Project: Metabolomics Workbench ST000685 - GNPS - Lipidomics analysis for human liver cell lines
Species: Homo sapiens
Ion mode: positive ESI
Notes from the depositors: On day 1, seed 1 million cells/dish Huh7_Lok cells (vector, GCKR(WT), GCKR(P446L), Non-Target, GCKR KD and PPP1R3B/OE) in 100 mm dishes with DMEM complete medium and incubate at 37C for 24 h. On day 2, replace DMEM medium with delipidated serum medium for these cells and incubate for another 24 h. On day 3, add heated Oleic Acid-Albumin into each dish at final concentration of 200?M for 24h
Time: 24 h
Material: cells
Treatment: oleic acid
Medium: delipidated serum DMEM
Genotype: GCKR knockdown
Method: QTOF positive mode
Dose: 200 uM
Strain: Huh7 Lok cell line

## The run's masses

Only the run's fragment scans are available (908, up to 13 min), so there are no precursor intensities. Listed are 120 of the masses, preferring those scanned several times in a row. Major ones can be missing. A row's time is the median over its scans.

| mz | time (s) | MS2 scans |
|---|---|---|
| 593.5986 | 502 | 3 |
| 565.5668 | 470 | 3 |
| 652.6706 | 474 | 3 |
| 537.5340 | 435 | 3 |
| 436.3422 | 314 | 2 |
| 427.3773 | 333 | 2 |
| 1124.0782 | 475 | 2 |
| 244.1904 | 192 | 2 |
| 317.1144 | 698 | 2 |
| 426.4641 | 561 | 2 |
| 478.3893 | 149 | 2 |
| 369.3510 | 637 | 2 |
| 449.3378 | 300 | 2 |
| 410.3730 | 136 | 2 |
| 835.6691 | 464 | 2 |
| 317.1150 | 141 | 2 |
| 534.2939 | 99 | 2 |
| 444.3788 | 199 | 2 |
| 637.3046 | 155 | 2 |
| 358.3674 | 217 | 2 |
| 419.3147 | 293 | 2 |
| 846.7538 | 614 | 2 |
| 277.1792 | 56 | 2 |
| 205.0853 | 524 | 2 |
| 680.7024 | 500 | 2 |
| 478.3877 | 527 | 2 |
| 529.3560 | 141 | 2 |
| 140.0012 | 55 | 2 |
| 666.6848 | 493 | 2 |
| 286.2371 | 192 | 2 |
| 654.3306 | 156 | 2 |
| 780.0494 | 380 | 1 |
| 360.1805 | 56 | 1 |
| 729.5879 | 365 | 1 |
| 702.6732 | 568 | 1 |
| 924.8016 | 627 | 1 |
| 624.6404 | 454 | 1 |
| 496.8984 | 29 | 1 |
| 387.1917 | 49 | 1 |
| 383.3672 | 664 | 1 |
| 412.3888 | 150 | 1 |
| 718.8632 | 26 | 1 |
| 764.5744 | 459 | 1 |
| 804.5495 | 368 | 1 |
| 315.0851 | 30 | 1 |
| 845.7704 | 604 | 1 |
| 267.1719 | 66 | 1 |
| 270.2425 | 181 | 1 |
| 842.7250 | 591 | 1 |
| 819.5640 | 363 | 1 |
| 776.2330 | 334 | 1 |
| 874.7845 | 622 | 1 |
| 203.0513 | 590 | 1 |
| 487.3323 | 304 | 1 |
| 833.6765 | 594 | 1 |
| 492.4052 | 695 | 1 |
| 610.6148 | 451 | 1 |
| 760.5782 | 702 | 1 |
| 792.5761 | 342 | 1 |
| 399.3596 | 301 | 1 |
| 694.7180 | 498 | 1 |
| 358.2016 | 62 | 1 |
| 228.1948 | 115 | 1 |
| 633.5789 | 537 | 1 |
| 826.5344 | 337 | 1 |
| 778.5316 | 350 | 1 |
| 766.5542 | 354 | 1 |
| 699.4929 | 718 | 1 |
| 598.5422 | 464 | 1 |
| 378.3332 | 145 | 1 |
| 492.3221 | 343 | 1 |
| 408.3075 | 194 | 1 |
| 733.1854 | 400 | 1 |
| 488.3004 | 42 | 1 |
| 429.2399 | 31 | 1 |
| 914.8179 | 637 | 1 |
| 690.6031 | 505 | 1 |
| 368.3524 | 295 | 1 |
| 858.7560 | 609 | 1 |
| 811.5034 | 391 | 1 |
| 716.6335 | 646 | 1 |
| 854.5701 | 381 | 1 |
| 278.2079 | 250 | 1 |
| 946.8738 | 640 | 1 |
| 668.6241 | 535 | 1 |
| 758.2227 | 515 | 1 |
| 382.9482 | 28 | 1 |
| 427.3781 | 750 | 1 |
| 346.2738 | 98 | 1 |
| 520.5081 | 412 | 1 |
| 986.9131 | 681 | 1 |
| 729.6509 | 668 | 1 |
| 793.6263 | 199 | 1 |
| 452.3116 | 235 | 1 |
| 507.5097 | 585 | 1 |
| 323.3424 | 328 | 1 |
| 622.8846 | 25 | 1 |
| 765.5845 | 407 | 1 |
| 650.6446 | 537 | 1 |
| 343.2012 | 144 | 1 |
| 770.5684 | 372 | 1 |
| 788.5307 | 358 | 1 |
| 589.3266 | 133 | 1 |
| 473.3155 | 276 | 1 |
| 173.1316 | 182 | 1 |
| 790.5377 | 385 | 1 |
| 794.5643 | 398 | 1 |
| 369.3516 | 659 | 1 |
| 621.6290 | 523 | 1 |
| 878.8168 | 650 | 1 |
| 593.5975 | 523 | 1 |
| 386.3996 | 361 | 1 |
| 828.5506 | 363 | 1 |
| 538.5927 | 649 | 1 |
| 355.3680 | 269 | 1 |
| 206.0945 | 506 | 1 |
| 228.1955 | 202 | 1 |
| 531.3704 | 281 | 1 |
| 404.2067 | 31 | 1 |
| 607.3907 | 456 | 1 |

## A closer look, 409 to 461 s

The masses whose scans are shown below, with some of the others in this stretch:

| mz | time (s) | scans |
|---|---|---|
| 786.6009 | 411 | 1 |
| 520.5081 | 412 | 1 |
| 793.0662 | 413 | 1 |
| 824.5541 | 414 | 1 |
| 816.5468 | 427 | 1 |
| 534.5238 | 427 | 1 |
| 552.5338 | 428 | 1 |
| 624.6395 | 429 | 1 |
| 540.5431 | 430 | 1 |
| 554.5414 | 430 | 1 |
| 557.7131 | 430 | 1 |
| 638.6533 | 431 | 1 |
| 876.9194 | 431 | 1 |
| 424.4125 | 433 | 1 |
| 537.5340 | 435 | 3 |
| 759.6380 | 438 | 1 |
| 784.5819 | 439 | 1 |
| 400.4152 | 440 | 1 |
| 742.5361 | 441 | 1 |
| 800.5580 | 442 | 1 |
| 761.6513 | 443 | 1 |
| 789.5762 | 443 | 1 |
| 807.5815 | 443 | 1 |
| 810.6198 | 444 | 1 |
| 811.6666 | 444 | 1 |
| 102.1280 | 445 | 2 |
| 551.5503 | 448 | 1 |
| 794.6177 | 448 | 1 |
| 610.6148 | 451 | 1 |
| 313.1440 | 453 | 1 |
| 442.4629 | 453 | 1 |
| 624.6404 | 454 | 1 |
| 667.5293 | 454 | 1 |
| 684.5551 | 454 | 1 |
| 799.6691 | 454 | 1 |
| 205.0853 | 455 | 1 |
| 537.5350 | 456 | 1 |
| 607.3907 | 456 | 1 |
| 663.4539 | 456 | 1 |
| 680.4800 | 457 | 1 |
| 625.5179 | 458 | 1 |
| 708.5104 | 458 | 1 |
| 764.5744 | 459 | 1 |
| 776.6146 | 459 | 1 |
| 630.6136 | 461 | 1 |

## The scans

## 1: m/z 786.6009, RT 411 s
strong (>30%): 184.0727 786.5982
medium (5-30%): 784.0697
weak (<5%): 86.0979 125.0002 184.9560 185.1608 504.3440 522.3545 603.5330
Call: Fragments are those of a phosphatidylcholine. Mass fits PC 36:2, C44H84NO8P, as [M+H]+.
Peaks: m/z 786.5982 C44H85NO8P+ (precursor); m/z 522.3545 C26H53NO7P+; m/z 184.0727 C5H15NO4P+; m/z 125.0002 C2H6O4P+

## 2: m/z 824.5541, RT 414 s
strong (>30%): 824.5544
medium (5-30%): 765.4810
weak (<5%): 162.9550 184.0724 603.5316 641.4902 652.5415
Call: Elutes with scan 1, and the two masses fit one molecule, C44H84NO8P, as [M+H]+ there and [M+K]+ here. Probably PC 36:2, C44H84NO8P, as [M+K]+. This ion alone may not settle the call. (p = 0.78).
Peaks: m/z 824.5544 C44H84KNO8P+ (precursor); m/z 765.4810 C41H75KO8P+ (loss of C3H9N); m/z 162.9550 C2H5KO4P+

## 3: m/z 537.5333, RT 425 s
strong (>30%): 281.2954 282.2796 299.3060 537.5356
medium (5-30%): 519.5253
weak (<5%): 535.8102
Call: [M+H]+ of C34H68N2O2; a weak lead is N-[2-(hexadecanoylamino)ethyl]hexadecanamide, CCCCCCCCCCCCCCCC(=O)NCCNC(=O)CCCCCCCCCCCCCCC or something close to it. (p = 0.51). Likely class: Fatty Acyls.
Ranked candidates for C34H68N2O2 [M+H]+: N-[2-(hexadecanoylamino)ethyl]hexadecanamide, CCCCCCCCCCCCCCCC(=O)NCCNC(=O)CCCCCCCCCCCCCCC: 0.45; 2-hexyl-N-[2-(2-hexyldecanoylamino)ethyl]decanamide, CCCCCCCCC(CCCCCC)C(=O)NCCNC(=O)C(CCCCCC)CCCCCCCC: 0.03; not listed: 0.52
Peaks: m/z 537.5356 C34H69N2O2+ (precursor); m/z 519.5253 C34H67N2O+ (loss of H2O); m/z 299.3060 C18H39N2O+; m/z 282.2796 C18H36NO+; m/z 281.2954 C18H37N2+

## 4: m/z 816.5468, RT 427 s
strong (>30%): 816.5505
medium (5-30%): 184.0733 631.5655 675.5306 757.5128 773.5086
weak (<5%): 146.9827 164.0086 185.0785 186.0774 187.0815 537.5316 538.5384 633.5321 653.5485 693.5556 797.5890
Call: Best ion formula, uncertain: C45H80NNaO8P+. (p = 0.70).
Peaks: m/z 816.5505 C45H80NNaO8P+ (precursor); m/z 773.5086 C43H75NaO8P+ (loss of C2H5N); m/z 675.5306 C43H72NaO4+; m/z 164.0086 C2H8NNaO4P+

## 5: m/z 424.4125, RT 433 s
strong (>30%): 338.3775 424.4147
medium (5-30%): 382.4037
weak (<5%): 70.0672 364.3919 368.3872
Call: Ion formula C27H54NO2+; adduct and structure open. (p = 0.98).
Peaks: m/z 424.4147 C27H54NO2+ (precursor); m/z 382.4037 C25H52NO+ (loss of C2H2O); m/z 364.3919 C25H50N+ (loss of C2H4O2); m/z 338.3775 C23H48N+ (loss of C4H6O2)

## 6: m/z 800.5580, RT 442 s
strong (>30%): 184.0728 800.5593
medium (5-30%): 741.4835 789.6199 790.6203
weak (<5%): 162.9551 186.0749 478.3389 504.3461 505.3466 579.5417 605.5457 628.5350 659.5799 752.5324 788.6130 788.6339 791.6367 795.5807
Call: Ion formula C45H80NNaO7P+; adduct and structure open. This ion alone may not settle the call. (p = 0.92).
Peaks: m/z 800.5593 C45H80NNaO7P+ (precursor); m/z 752.5324 C44H76NNaO5P+ (loss of CH4O2); m/z 741.4835 C42H71NaO7P+ (loss of C3H9N)

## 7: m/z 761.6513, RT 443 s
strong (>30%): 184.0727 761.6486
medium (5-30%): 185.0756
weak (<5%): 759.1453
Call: Likely formula C43H89N2O6P ([M+H]+, ion C43H90N2O6P+). (p = 0.88).
Peaks: m/z 761.6486 C43H90N2O6P+ (precursor); m/z 184.0727 C5H15NO4P+

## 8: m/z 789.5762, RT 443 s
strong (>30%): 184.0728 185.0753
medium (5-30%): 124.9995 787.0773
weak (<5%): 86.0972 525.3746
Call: Best ion formula, uncertain: C42H82N2O9P+. (p = 0.82).
Peaks: m/z 184.0728 C5H15NO4P+; m/z 124.9995 C2H6O4P+

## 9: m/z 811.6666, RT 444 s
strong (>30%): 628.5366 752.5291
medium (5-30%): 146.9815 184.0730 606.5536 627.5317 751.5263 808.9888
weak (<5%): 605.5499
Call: Ion formula C47H92N2O6P+; adduct and structure open.

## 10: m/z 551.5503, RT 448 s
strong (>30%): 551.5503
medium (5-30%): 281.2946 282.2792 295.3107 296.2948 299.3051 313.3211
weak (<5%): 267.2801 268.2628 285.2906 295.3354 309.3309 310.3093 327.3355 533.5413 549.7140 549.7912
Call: [M+H]+ of C35H70N2O2; a weak lead is N-[2-(hexadecanoylamino)ethyl]heptadecanamide, CCCCCCCCCCCCCCCCC(=O)NCCNC(=O)CCCCCCCCCCCCCCC or something close to it. (p = 0.57).
Peaks: m/z 551.5503 C35H71N2O2+ (precursor); m/z 533.5413 C35H69N2O+ (loss of H2O); m/z 327.3355 C20H43N2O+; m/z 313.3211 C19H41N2O+; m/z 310.3093 C20H40NO+; m/z 299.3051 C18H39N2O+; m/z 296.2948 C19H38NO+; m/z 295.3107 C19H39N2+; m/z 285.2906 C17H37N2O+; m/z 282.2792 C18H36NO+; m/z 281.2946 C18H37N2+; m/z 268.2628 C17H34NO+

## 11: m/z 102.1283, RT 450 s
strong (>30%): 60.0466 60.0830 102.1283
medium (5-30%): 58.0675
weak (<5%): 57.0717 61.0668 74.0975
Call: Best ion formula, uncertain: C6H16N+.

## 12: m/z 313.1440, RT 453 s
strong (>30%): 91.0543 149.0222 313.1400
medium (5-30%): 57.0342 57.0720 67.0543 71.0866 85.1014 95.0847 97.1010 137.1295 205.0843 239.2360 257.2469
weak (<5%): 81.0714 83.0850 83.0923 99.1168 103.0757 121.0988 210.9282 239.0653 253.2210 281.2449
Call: [M+H]+ of C19H20O4; probably Benzyl butyl phthalate, CCCCOC(=O)c1ccccc1C(=O)OCc1ccccc1 or a near isomer. (p = 0.77). Likely class: Benzene and substituted derivatives.
Ranked candidates for C19H20O4 [M+H]+: Benzyl butyl phthalate, CCCCOC(=O)c1ccccc1C(=O)OCc1ccccc1: 0.43; not listed: 0.57
Peaks: m/z 313.1400 C19H21O4+ (precursor); m/z 205.0843 C12H13O3+; m/z 149.0222 C8H5O3+; m/z 97.1010 C7H13+; m/z 95.0847 C7H11+; m/z 91.0543 C7H7+; m/z 85.1014 C6H13+; m/z 83.0850 C6H11+; m/z 71.0866 C5H11+; m/z 67.0543 C5H7+; m/z 57.0342 C3H5O+

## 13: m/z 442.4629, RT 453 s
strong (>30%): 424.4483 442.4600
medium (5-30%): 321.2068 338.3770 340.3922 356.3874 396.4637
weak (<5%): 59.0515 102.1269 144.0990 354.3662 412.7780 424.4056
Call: Ion formula C28H60NO2+; adduct and structure open. (p = 0.96).
Peaks: m/z 442.4600 C28H60NO2+ (precursor); m/z 424.4483 C28H58NO+ (loss of H2O); m/z 356.3874 C23H50NO+ (loss of C5H10O); m/z 340.3922 C23H50N+; m/z 338.3770 C23H48N+; m/z 102.1269 C6H16N+

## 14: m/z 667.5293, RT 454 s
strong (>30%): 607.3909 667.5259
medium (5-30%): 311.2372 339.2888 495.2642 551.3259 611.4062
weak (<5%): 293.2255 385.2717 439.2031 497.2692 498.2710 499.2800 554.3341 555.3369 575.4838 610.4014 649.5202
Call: Ion formula C43H71O5+; adduct and structure open. This ion alone may not settle the call.

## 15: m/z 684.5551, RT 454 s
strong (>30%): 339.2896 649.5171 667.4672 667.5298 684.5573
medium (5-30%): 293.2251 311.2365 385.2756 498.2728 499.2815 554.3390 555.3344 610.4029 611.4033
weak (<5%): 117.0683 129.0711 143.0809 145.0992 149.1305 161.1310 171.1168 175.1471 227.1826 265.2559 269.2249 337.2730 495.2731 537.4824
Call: [M+NH4]+ of DG 18:1_22:6, C43H70O5 (rule-based lipid annotation).
Peaks: m/z 684.5573 C43H74NO5+ (precursor); m/z 667.5298 C43H71O5+ (loss of NH3); m/z 649.5171 C43H69O4+ (loss of H2O + NH3); m/z 385.2756 C25H37O3+; m/z 339.2896 C21H39O3+; m/z 337.2730 C21H37O3+; m/z 311.2365 C22H31O+; m/z 293.2251 C22H29+; m/z 269.2249 C20H29+

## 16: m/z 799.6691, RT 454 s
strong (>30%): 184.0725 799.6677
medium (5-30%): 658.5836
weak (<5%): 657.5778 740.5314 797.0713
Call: [M+H]+ of SM 41:2;O2, C46H91N2O6P (rule-based lipid annotation).
Peaks: m/z 799.6677 C46H92N2O6P+ (precursor); m/z 184.0725 C5H15NO4P+

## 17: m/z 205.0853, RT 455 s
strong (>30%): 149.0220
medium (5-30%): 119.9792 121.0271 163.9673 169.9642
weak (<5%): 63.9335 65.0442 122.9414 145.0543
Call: [M+H-H2O]+ of C12H14O4; probably Monobutyl phthalate, CCCCOC(=O)c1ccccc1C(=O)O or a near isomer. (p = 0.83).
Ranked candidates for C12H14O4 [M+H-H2O]+: Monobutyl phthalate, CCCCOC(=O)c1ccccc1C(=O)O: 0.39; not listed: 0.61
Peaks: m/z 149.0220 C8H5O3+ (loss of C4H8); m/z 121.0271 C7H5O2+ (loss of C5H8O)

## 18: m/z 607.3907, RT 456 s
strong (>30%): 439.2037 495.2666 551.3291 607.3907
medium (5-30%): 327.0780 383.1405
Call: Likely formula C38H55O4P ([M+H]+, ion C38H56O4P+). (p = 0.87).
Ranked candidates for C38H55O4P [M+H]+: CC(C)(C)c1ccc(OP(=O)(Oc2ccc(C(C)(C)C)cc2C(C)(C)C)Oc2ccc(C(C)(C)C)cc2C(C)(C)C)cc1 (in silico): 0.16; (2-tert-butylphenyl) bis(2,4-ditert-butylphenyl) phosphate, CC(C)(C)c1ccc(OP(=O)(Oc2ccccc2C(C)(C)C)Oc2ccc(C(C)(C)C)cc2C(C)(C)C)c(C(C)(C)C)c1: 0.04; not listed: 0.80
Peaks: m/z 607.3907 C38H56O4P+ (precursor); m/z 551.3291 C34H48O4P+ (loss of C4H8); m/z 495.2666 C30H40O4P+; m/z 439.2037 C26H32O4P+; m/z 383.1405 C22H24O4P+

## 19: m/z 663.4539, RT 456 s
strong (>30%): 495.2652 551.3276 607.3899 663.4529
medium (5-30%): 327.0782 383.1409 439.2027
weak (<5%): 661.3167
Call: Neutral formula C42H63O4P ([M+H]+); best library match Tris(2,4-di-tert-butylphenyl)phosphate, SMILES CC(C)(C)c1ccc(OP(=O)(Oc2ccc(C(C)(C)C)cc2C(C)(C)C)Oc2ccc(C(C)(C)C)cc2C(C)(C)C)c(C(C)(C)C)c1.
Peaks: m/z 663.4529 C42H64O4P+ (precursor); m/z 607.3899 C38H56O4P+ (loss of C4H8); m/z 551.3276 C34H48O4P+; m/z 495.2652 C30H40O4P+; m/z 439.2027 C26H32O4P+; m/z 383.1409 C22H24O4P+

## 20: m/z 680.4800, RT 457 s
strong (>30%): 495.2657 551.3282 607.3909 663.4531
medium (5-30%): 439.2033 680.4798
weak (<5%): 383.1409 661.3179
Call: Comes out with scan 19, and together they fit one molecule, C42H63O4P, as [M+H]+ there and [M+NH4]+ here. [M+NH4]+ of C42H63O4P, probably Tris(2,4-di-tert-butylphenyl)phosphate, CC(C)(C)c1ccc(OP(=O)(Oc2ccc(C(C)(C)C)cc2C(C)(C)C)Oc2ccc(C(C)(C)C)cc2C(C)(C)C)c(C(C)(C)C)c1. (p = 0.73).
Ranked candidates for C42H63O4P [M+NH4]+: Tris(2,4-di-tert-butylphenyl)phosphate, CC(C)(C)c1ccc(OP(=O)(Oc2ccc(C(C)(C)C)cc2C(C)(C)C)Oc2ccc(C(C)(C)C)cc2C(C)(C)C)c(C(C)(C)C)c1: 0.73; tris(3,5-ditert-butylphenyl) phosphate, CC(C)(C)c1cc(OP(=O)(Oc2cc(C(C)(C)C)cc(C(C)(C)C)c2)Oc2cc(C(C)(C)C)cc(C(C)(C)C)c2)cc(C(C)(C)C)c1: 0.04; not listed: 0.23
Peaks: m/z 680.4798 C42H67NO4P+ (precursor); m/z 663.4531 C42H64O4P+ (loss of NH3); m/z 607.3909 C38H56O4P+ (loss of C4H11N); m/z 551.3282 C34H48O4P+; m/z 495.2657 C30H40O4P+; m/z 439.2033 C26H32O4P+; m/z 383.1409 C22H24O4P+

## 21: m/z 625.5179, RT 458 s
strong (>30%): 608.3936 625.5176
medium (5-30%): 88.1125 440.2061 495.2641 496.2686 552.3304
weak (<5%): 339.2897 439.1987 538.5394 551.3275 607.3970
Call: Best ion formula, uncertain: C41H69O4+. Much of the strong signal is not assigned to this ion.

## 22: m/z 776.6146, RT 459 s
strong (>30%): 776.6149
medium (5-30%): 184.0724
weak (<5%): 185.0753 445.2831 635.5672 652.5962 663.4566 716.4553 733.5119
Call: PC 35:0, C43H86NO8P, [M+H]+; phosphatidylcholine by its class-specific fragments.
Peaks: m/z 776.6149 C43H87NO8P+ (precursor); m/z 184.0724 C5H15NO4P+

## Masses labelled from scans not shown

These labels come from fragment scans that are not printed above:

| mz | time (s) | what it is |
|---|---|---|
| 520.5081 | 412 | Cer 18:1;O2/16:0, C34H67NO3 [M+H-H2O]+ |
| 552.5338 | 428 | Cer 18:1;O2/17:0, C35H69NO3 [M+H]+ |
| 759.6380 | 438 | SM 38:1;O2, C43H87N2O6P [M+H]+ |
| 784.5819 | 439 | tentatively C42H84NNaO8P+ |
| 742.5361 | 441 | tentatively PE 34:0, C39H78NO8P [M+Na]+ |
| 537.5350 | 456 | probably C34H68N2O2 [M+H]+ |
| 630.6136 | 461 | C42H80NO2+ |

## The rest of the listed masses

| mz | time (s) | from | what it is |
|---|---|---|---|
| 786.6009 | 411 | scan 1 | PC 36:2, C44H84NO8P [M+H]+ |
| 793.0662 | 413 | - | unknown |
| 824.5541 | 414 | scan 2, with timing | probably [M+K]+ of the molecule that gives 786.6009 (PC 36:2) |
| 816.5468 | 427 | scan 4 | tentatively C45H80NNaO8P+ |
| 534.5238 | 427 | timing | probably [M+H-H2O]+ of the molecule that gives 552.5338 (Cer 18:1;O2/17:0) |
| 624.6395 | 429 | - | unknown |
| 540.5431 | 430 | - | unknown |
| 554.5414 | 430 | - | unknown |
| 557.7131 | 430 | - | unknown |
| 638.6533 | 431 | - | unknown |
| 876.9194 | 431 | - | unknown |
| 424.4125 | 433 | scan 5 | C27H54NO2+ |
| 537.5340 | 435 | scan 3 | tentatively N-[2-(hexadecanoylamino)ethyl]hexadecanamide or an isomer, C34H68N2O2 [M+H]+, usually a lab contaminant |
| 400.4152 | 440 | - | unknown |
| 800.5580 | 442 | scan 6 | probably C45H80NNaO7P+ |
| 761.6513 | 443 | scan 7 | probably C43H89N2O6P [M+H]+ |
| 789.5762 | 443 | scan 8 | tentatively C42H82N2O9P+ |
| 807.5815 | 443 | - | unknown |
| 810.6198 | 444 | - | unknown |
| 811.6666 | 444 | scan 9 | probably C47H92N2O6P+ |
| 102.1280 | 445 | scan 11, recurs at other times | tentatively C6H16N+ (perhaps background, or a peak's tail) |
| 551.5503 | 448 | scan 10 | tentatively N-[2-(hexadecanoylamino)ethyl]heptadecanamide or an isomer, C35H70N2O2 [M+H]+, usually a lab contaminant |
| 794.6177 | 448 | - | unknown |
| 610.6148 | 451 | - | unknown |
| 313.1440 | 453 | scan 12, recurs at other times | likely Benzyl butyl phthalate or an isomer, C19H20O4 [M+H]+, usually a lab contaminant (perhaps background, or a peak's tail) |
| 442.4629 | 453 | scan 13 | C28H60NO2+ |
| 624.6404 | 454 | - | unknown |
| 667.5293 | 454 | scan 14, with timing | probably [M+H]+ of the molecule that gives 684.5551 (DG 18:1_22:6) |
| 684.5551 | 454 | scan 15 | DG 18:1_22:6, C43H70O5 [M+NH4]+ |
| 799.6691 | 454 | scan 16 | SM 41:2;O2, C46H91N2O6P [M+H]+ |
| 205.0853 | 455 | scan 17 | likely Monobutyl phthalate or an isomer, C12H14O4 [M+H-H2O]+, usually a lab contaminant |
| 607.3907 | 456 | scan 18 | probably C38H55O4P [M+H]+ |
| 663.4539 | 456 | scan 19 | putatively Tris(2,4-di-tert-butylphenyl)phosphate, C42H63O4P [M+H]+, usually a lab contaminant |
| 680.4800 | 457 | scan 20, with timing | probably [M+NH4]+ of the molecule that gives 663.4539 (putatively Tris(2,4-di-tert-butylphenyl)phosphate), usually a lab contaminant |
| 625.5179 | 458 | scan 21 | tentatively C41H69O4+ (the spectrum may be mixed) |
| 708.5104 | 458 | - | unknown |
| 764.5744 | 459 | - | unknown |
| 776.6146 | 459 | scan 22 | PC 35:0, C43H86NO8P [M+H]+ |

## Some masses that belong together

- At 411 s, 2 masses probably come from one molecule, PC 36:2 (C44H84NO8P): 786.6009 [M+H]+ and 824.5541 [M+K]+.
- At 428 s, 2 masses probably come from one molecule, Cer 18:1;O2/17:0 (C35H69NO3): 552.5338 [M+H]+ and 534.5238 [M+H-H2O]+.
- At 454 s, 2 masses probably come from one molecule, DG 18:1_22:6 (C43H70O5): 684.5551 [M+NH4]+ and 667.5293 [M+H]+.
- At 456 s, 2 masses probably come from one molecule, putatively Tris(2,4-di-tert-butylphenyl)phosphate (C42H63O4P), usually a lab contaminant: 663.4539 [M+H]+ and 680.4800 [M+NH4]+.